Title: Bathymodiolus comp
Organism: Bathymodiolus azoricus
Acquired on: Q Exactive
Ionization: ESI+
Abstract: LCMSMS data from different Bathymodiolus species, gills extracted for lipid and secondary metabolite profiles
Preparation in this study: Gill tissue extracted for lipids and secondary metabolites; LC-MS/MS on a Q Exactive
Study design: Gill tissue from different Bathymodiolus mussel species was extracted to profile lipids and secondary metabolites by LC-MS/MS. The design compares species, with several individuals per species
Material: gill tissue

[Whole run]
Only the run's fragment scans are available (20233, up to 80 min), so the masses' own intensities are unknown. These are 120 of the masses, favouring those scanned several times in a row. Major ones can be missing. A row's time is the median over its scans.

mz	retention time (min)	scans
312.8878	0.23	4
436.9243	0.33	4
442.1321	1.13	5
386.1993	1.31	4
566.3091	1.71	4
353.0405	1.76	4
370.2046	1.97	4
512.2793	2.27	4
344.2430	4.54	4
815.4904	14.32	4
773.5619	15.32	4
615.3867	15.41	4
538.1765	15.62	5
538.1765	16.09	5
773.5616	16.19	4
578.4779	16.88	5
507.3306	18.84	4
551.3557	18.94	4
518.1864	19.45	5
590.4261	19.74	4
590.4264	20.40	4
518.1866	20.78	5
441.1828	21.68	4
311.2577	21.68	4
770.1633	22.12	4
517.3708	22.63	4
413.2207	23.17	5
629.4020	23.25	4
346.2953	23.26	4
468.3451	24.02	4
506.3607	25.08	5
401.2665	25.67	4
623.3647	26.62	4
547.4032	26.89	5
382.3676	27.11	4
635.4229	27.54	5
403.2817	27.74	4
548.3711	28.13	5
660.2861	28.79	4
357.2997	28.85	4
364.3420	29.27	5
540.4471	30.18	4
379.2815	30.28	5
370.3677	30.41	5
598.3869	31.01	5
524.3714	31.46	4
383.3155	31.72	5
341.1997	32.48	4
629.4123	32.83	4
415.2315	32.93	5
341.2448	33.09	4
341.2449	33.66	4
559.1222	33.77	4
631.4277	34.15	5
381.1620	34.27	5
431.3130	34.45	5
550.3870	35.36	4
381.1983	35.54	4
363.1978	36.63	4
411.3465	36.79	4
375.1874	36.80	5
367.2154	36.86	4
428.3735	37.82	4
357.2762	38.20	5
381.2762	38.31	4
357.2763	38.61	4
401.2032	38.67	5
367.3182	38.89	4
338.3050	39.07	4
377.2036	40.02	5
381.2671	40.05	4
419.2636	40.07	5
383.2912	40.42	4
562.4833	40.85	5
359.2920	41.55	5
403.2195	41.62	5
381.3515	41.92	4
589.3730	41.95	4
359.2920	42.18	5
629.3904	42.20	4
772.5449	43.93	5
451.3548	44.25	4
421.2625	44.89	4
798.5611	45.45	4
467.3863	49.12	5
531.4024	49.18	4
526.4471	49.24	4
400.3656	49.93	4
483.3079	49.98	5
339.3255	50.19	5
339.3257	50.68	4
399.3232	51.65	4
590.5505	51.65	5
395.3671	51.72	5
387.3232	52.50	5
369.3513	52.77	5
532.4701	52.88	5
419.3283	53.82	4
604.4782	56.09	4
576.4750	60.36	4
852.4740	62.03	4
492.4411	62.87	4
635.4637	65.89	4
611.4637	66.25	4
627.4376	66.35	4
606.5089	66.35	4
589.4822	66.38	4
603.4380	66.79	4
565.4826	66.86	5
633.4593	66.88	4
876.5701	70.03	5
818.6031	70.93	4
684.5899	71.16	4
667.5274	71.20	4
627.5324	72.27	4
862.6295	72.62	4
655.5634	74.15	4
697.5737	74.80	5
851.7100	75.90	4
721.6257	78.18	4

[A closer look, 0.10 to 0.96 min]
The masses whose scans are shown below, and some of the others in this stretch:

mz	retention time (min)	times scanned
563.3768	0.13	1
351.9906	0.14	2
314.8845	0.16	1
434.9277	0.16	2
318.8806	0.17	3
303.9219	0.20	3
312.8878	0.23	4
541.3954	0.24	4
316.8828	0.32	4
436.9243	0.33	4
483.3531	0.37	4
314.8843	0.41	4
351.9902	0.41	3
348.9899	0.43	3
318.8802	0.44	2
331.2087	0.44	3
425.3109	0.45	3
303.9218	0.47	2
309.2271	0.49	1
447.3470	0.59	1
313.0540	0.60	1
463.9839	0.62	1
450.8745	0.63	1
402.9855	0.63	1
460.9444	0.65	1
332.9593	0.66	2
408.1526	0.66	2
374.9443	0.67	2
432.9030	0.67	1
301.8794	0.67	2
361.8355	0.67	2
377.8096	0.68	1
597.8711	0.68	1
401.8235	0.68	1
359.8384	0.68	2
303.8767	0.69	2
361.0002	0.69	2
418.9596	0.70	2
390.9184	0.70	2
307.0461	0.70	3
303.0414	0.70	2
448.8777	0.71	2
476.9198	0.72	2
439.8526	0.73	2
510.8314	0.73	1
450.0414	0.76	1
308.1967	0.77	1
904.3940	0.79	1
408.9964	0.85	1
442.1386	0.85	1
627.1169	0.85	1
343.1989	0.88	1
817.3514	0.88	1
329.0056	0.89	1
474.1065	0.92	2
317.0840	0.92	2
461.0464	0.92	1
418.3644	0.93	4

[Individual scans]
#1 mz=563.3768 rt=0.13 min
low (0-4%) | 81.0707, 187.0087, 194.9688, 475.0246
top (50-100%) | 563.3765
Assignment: Tentative composition C27H56NaO10+. This ion alone may not settle the call.

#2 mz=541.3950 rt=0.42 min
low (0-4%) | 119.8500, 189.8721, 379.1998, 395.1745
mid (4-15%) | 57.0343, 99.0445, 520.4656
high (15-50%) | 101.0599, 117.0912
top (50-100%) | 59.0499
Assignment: [M+H]+ of C27H56O10: PPG (9), CC(O)COC(C)COC(C)COC(C)COC(C)COC(C)COC(C)COC(C)COC(C)CO, or an isomer much like it. (p = 0.92). Class: Organooxygen compounds.
Peak formulas, by exact mass: m/z 117.0912 C6H13O2+; m/z 101.0599 C5H9O2+; m/z 99.0445 C5H7O2+; m/z 59.0499 C3H7O+; m/z 57.0343 C3H5O+
Candidates for C27H56O10 [M+H]+, with the chance of each: PPG (9), CC(O)COC(C)COC(C)COC(C)COC(C)COC(C)COC(C)COC(C)COC(C)CO 46%; other 54%

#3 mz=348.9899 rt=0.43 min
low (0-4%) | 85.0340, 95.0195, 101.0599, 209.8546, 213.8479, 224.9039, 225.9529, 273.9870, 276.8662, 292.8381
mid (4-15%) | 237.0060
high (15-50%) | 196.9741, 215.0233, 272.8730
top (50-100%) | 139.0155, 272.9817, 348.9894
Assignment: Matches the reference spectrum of Tris(1-chloro-2-propyl)phosphate. Formula C9H18Cl3O4P, ion [M+Na]+, structure CC(CCl)OP(=O)(OC(C)CCl)OC(C)CCl.

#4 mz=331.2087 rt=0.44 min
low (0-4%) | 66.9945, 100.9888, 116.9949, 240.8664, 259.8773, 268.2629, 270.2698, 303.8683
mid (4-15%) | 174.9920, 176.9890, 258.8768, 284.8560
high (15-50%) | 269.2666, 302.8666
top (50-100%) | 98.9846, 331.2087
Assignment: Likely formula C15H32O6 ([M+Na]+, ion C15H32NaO6+). This ion alone may not settle the call. (p = 0.93)

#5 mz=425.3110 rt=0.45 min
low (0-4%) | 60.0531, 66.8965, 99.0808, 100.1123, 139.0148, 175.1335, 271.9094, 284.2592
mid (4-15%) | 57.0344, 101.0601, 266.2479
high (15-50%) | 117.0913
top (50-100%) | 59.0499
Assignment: [M+H]+ of PPG (7) (C21H44O8); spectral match. CC(O)COC(C)COC(C)COC(C)COC(C)COC(C)COC(C)CO. (Organic oxygen compounds > Organooxygen compounds).
Peak formulas, by exact mass: m/z 175.1335 C9H19O3+; m/z 117.0913 C6H13O2+; m/z 59.0499 C3H7O+; m/z 57.0344 C3H5O+

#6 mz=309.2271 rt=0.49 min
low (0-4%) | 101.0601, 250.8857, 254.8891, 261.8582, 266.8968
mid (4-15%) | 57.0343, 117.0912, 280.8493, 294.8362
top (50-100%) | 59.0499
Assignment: Likely formula C15H32O6 ([M+H]+, ion C15H33O6+). (p = 0.99).
Peak formulas, by exact mass: m/z 117.0912 C6H13O2+; m/z 59.0499 C3H7O+; m/z 57.0343 C3H5O+
Candidates for C15H32O6 [M+H]+, with the chance of each: PPG (5), CC(O)COC(C)COC(C)COC(C)COC(C)CO 28%; CC(O)COCC(C)OC(C)COCC(C)OC(C)CO 8%; CC(O)COC(C)COCC(C)OCC(C)OCC(C)O 4%; OCCCOCCCOCCCOCCCOCCCO 3%; other 57%

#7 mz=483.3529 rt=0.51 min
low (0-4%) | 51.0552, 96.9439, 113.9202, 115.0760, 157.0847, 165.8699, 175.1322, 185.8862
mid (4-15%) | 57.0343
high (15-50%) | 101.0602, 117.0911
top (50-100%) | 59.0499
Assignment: [M+H]+, C24H50O9, CC(O)COC(C)COC(C)COC(C)COC(C)COC(C)COC(C)COC(C)CO, PPG (8) [level 2].
Peak formulas, by exact mass: m/z 117.0911 C6H13O2+; m/z 115.0760 C6H11O2+; m/z 59.0499 C3H7O+; m/z 57.0343 C3H5O+

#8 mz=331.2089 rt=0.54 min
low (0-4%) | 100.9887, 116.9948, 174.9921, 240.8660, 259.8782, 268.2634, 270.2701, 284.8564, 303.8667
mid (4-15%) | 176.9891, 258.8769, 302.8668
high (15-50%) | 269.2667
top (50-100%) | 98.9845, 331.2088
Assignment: Likely formula C15H32O6 ([M+Na]+, ion C15H32NaO6+). (p = 0.93) Class: Organooxygen compounds. This ion alone may not settle the call.

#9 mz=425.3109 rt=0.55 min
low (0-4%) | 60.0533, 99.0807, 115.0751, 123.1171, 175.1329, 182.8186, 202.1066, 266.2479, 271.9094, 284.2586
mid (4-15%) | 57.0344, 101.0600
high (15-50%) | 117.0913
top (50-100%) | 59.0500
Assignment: PPG (7), C21H44O8, [M+H]+, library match (level 2). SMILES CC(O)COC(C)COC(C)COC(C)COC(C)COC(C)COC(C)CO.
Peak formulas, by exact mass: m/z 175.1329 C9H19O3+; m/z 117.0913 C6H13O2+; m/z 115.0751 C6H11O2+; m/z 59.0500 C3H7O+; m/z 57.0344 C3H5O+

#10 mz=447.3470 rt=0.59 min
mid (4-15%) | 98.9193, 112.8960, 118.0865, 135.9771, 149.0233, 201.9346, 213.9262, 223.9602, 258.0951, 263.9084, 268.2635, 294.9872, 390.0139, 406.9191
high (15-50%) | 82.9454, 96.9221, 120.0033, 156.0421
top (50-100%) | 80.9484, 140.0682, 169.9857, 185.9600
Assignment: Tentative composition C28H47O4+.

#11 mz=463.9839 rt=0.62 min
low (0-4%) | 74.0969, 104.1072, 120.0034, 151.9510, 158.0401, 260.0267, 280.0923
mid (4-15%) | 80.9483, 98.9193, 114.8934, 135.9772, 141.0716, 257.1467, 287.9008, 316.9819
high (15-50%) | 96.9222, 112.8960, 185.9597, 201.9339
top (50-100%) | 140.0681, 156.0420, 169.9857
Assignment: Likely inorganic or metal-containing ion. (p = 0.80)

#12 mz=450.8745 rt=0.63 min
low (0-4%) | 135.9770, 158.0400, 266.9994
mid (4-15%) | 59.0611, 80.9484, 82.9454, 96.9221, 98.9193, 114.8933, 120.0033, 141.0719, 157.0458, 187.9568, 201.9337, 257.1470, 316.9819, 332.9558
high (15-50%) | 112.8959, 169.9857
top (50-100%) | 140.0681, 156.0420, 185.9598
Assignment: Likely inorganic or metal-containing ion. (p = 0.80)

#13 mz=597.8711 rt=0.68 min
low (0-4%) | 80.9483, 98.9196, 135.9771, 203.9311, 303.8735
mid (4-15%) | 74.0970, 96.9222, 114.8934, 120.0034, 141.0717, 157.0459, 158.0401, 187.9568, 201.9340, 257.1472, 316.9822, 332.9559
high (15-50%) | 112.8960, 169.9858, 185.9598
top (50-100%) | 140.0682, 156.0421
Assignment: Likely inorganic or metal-containing ion. (p = 0.65)

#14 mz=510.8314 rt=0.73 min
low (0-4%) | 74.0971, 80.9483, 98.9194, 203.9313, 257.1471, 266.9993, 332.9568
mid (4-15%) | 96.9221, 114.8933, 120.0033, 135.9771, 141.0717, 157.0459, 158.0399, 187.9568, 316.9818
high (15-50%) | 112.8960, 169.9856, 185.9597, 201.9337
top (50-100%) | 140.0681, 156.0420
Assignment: Likely inorganic or metal-containing ion. (p = 0.80)

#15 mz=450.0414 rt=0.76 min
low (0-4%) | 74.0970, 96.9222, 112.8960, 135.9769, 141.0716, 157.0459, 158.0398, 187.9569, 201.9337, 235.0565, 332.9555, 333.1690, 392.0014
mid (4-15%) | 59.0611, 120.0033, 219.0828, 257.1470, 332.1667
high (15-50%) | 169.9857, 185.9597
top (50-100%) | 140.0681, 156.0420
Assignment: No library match. Formula candidates: C14H22NNaO8PS2+, score 0.11.

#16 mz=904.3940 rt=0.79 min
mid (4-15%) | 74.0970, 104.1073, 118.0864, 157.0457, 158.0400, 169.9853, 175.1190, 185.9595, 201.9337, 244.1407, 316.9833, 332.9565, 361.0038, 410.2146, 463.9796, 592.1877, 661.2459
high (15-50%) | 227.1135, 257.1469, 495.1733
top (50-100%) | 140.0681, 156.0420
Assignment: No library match. No confident formula. By mass alone: 118.0864 C5H12NO2+, 104.1073 C5H14NO+, 74.0970 C4H12N+.

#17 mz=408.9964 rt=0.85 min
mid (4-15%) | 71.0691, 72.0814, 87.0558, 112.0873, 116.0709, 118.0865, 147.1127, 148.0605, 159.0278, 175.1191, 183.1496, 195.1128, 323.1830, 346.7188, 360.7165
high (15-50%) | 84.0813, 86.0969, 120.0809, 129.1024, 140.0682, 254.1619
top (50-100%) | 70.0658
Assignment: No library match. No confident formula. By mass alone: 147.1127 C6H15N2O2+, 129.1024 C6H13N2O+, 120.0809 C8H10N+, 118.0865 C5H12NO2+, 116.0709 C5H10NO2+, 86.0969 C5H12N+, 84.0813 C5H10N+, 72.0814 C4H10N+, 70.0658 C4H8N+.

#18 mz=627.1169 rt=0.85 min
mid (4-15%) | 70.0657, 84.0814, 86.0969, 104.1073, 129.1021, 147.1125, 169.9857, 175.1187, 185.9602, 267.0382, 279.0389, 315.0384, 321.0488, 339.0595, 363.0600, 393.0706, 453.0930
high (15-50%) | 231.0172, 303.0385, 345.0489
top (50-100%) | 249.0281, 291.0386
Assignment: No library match. No confident formula. By mass alone: 86.0969 C5H12N+, 70.0657 C4H8N+.

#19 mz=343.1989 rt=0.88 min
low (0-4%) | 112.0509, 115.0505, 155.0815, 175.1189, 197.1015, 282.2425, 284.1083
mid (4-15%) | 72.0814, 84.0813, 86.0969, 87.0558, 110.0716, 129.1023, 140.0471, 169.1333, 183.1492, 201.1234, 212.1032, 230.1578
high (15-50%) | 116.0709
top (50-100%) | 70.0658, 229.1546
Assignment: Likely formula C15H26N4O5 ([M+H]+, ion C15H27N4O5+). (p = 0.97). Class: Polypeptides.
Peak formulas, by exact mass: m/z 229.1546 C11H21N2O3+; m/z 212.1032 C9H14N3O3+; m/z 201.1234 C9H17N2O3+; m/z 183.1492 C10H19N2O+; m/z 169.1333 C9H17N2O+; m/z 129.1023 C6H13N2O+; m/z 116.0709 C5H10NO2+; m/z 110.0716 C5H8N3+; m/z 87.0558 C3H7N2O+; m/z 86.0969 C5H12N+; m/z 84.0813 C5H10N+; m/z 72.0814 C4H10N+; m/z 70.0658 C4H8N+

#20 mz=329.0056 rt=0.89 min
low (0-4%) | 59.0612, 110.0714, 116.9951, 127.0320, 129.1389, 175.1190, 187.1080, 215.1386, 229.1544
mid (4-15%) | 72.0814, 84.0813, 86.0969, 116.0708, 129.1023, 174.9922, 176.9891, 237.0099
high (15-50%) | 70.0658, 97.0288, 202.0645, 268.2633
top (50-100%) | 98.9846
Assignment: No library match. No confident formula. By mass alone: 116.0708 C5H10NO2+, 97.0288 C5H5O2+, 86.0969 C5H12N+, 84.0813 C5H10N+, 70.0658 C4H8N+.

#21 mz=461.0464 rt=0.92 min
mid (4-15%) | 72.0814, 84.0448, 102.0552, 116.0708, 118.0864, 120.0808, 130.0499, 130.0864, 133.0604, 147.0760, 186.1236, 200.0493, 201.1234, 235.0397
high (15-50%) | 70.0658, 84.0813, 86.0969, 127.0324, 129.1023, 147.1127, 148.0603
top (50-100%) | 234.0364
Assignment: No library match. No confident formula. By mass alone: 147.1127 C6H15N2O2+, 130.0864 C6H12NO2+, 130.0499 C5H8NO3+, 129.1023 C6H13N2O+, 120.0808 C8H10N+, 118.0864 C5H12NO2+, 116.0708 C5H10NO2+, 102.0552 C4H8NO2+, 86.0969 C5H12N+, 84.0813 C5H10N+, 84.0448 C4H6NO+, 72.0814 C4H10N+, 70.0658 C4H8N+.

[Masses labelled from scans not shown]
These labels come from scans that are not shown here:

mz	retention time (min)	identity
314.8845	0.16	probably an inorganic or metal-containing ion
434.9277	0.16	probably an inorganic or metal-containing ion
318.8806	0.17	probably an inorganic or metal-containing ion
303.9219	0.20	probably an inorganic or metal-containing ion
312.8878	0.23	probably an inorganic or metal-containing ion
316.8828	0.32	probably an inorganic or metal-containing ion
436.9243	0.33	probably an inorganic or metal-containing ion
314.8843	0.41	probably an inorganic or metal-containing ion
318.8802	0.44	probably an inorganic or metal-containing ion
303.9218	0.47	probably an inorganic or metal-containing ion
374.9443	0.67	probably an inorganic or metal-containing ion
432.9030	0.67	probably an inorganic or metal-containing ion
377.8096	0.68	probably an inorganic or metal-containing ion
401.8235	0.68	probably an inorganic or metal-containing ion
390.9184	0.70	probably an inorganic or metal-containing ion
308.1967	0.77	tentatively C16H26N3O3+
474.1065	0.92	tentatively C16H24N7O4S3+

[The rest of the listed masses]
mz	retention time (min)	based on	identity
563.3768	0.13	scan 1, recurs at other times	tentatively C27H56NaO10+ (perhaps background, or a peak's tail)
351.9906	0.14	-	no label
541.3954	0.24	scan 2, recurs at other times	PPG (9) or an isomer, C27H56O10 [M+H]+, usually a lab contaminant (perhaps background, or a peak's tail)
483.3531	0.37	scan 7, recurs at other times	putatively PPG (8), C24H50O9 [M+H]+, usually a lab contaminant (perhaps background, or a peak's tail)
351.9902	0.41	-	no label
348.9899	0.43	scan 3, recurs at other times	putatively Tris(1-chloro-2-propyl)phosphate, C9H18Cl3O4P [M+Na]+, usually a lab contaminant (perhaps background, or a peak's tail)
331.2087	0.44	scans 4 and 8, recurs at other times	probably C15H32O6 [M+Na]+ (perhaps background, or a peak's tail)
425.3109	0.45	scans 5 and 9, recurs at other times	putatively PPG (7), C21H44O8 [M+H]+, usually a lab contaminant (perhaps background, or a peak's tail)
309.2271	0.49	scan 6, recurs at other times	probably C15H32O6 [M+H]+ (perhaps background, or a peak's tail)
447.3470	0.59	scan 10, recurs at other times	tentatively C28H47O4+ (perhaps background, or a peak's tail)
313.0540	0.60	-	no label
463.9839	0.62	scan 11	probably an inorganic or metal-containing ion
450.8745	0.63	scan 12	probably an inorganic or metal-containing ion
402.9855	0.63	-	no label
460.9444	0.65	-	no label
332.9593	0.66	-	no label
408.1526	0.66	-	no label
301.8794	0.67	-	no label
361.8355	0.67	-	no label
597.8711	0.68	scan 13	probably an inorganic or metal-containing ion
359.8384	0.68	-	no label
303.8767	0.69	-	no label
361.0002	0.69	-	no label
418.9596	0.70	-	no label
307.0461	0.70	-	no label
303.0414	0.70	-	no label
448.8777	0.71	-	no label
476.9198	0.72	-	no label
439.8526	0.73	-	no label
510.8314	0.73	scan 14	probably an inorganic or metal-containing ion
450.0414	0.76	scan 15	no label
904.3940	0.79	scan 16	no label
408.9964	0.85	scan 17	no label
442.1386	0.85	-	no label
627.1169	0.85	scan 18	no label
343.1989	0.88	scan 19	probably C15H26N4O5 [M+H]+
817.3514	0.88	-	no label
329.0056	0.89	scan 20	no label
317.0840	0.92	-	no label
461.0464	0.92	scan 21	no label
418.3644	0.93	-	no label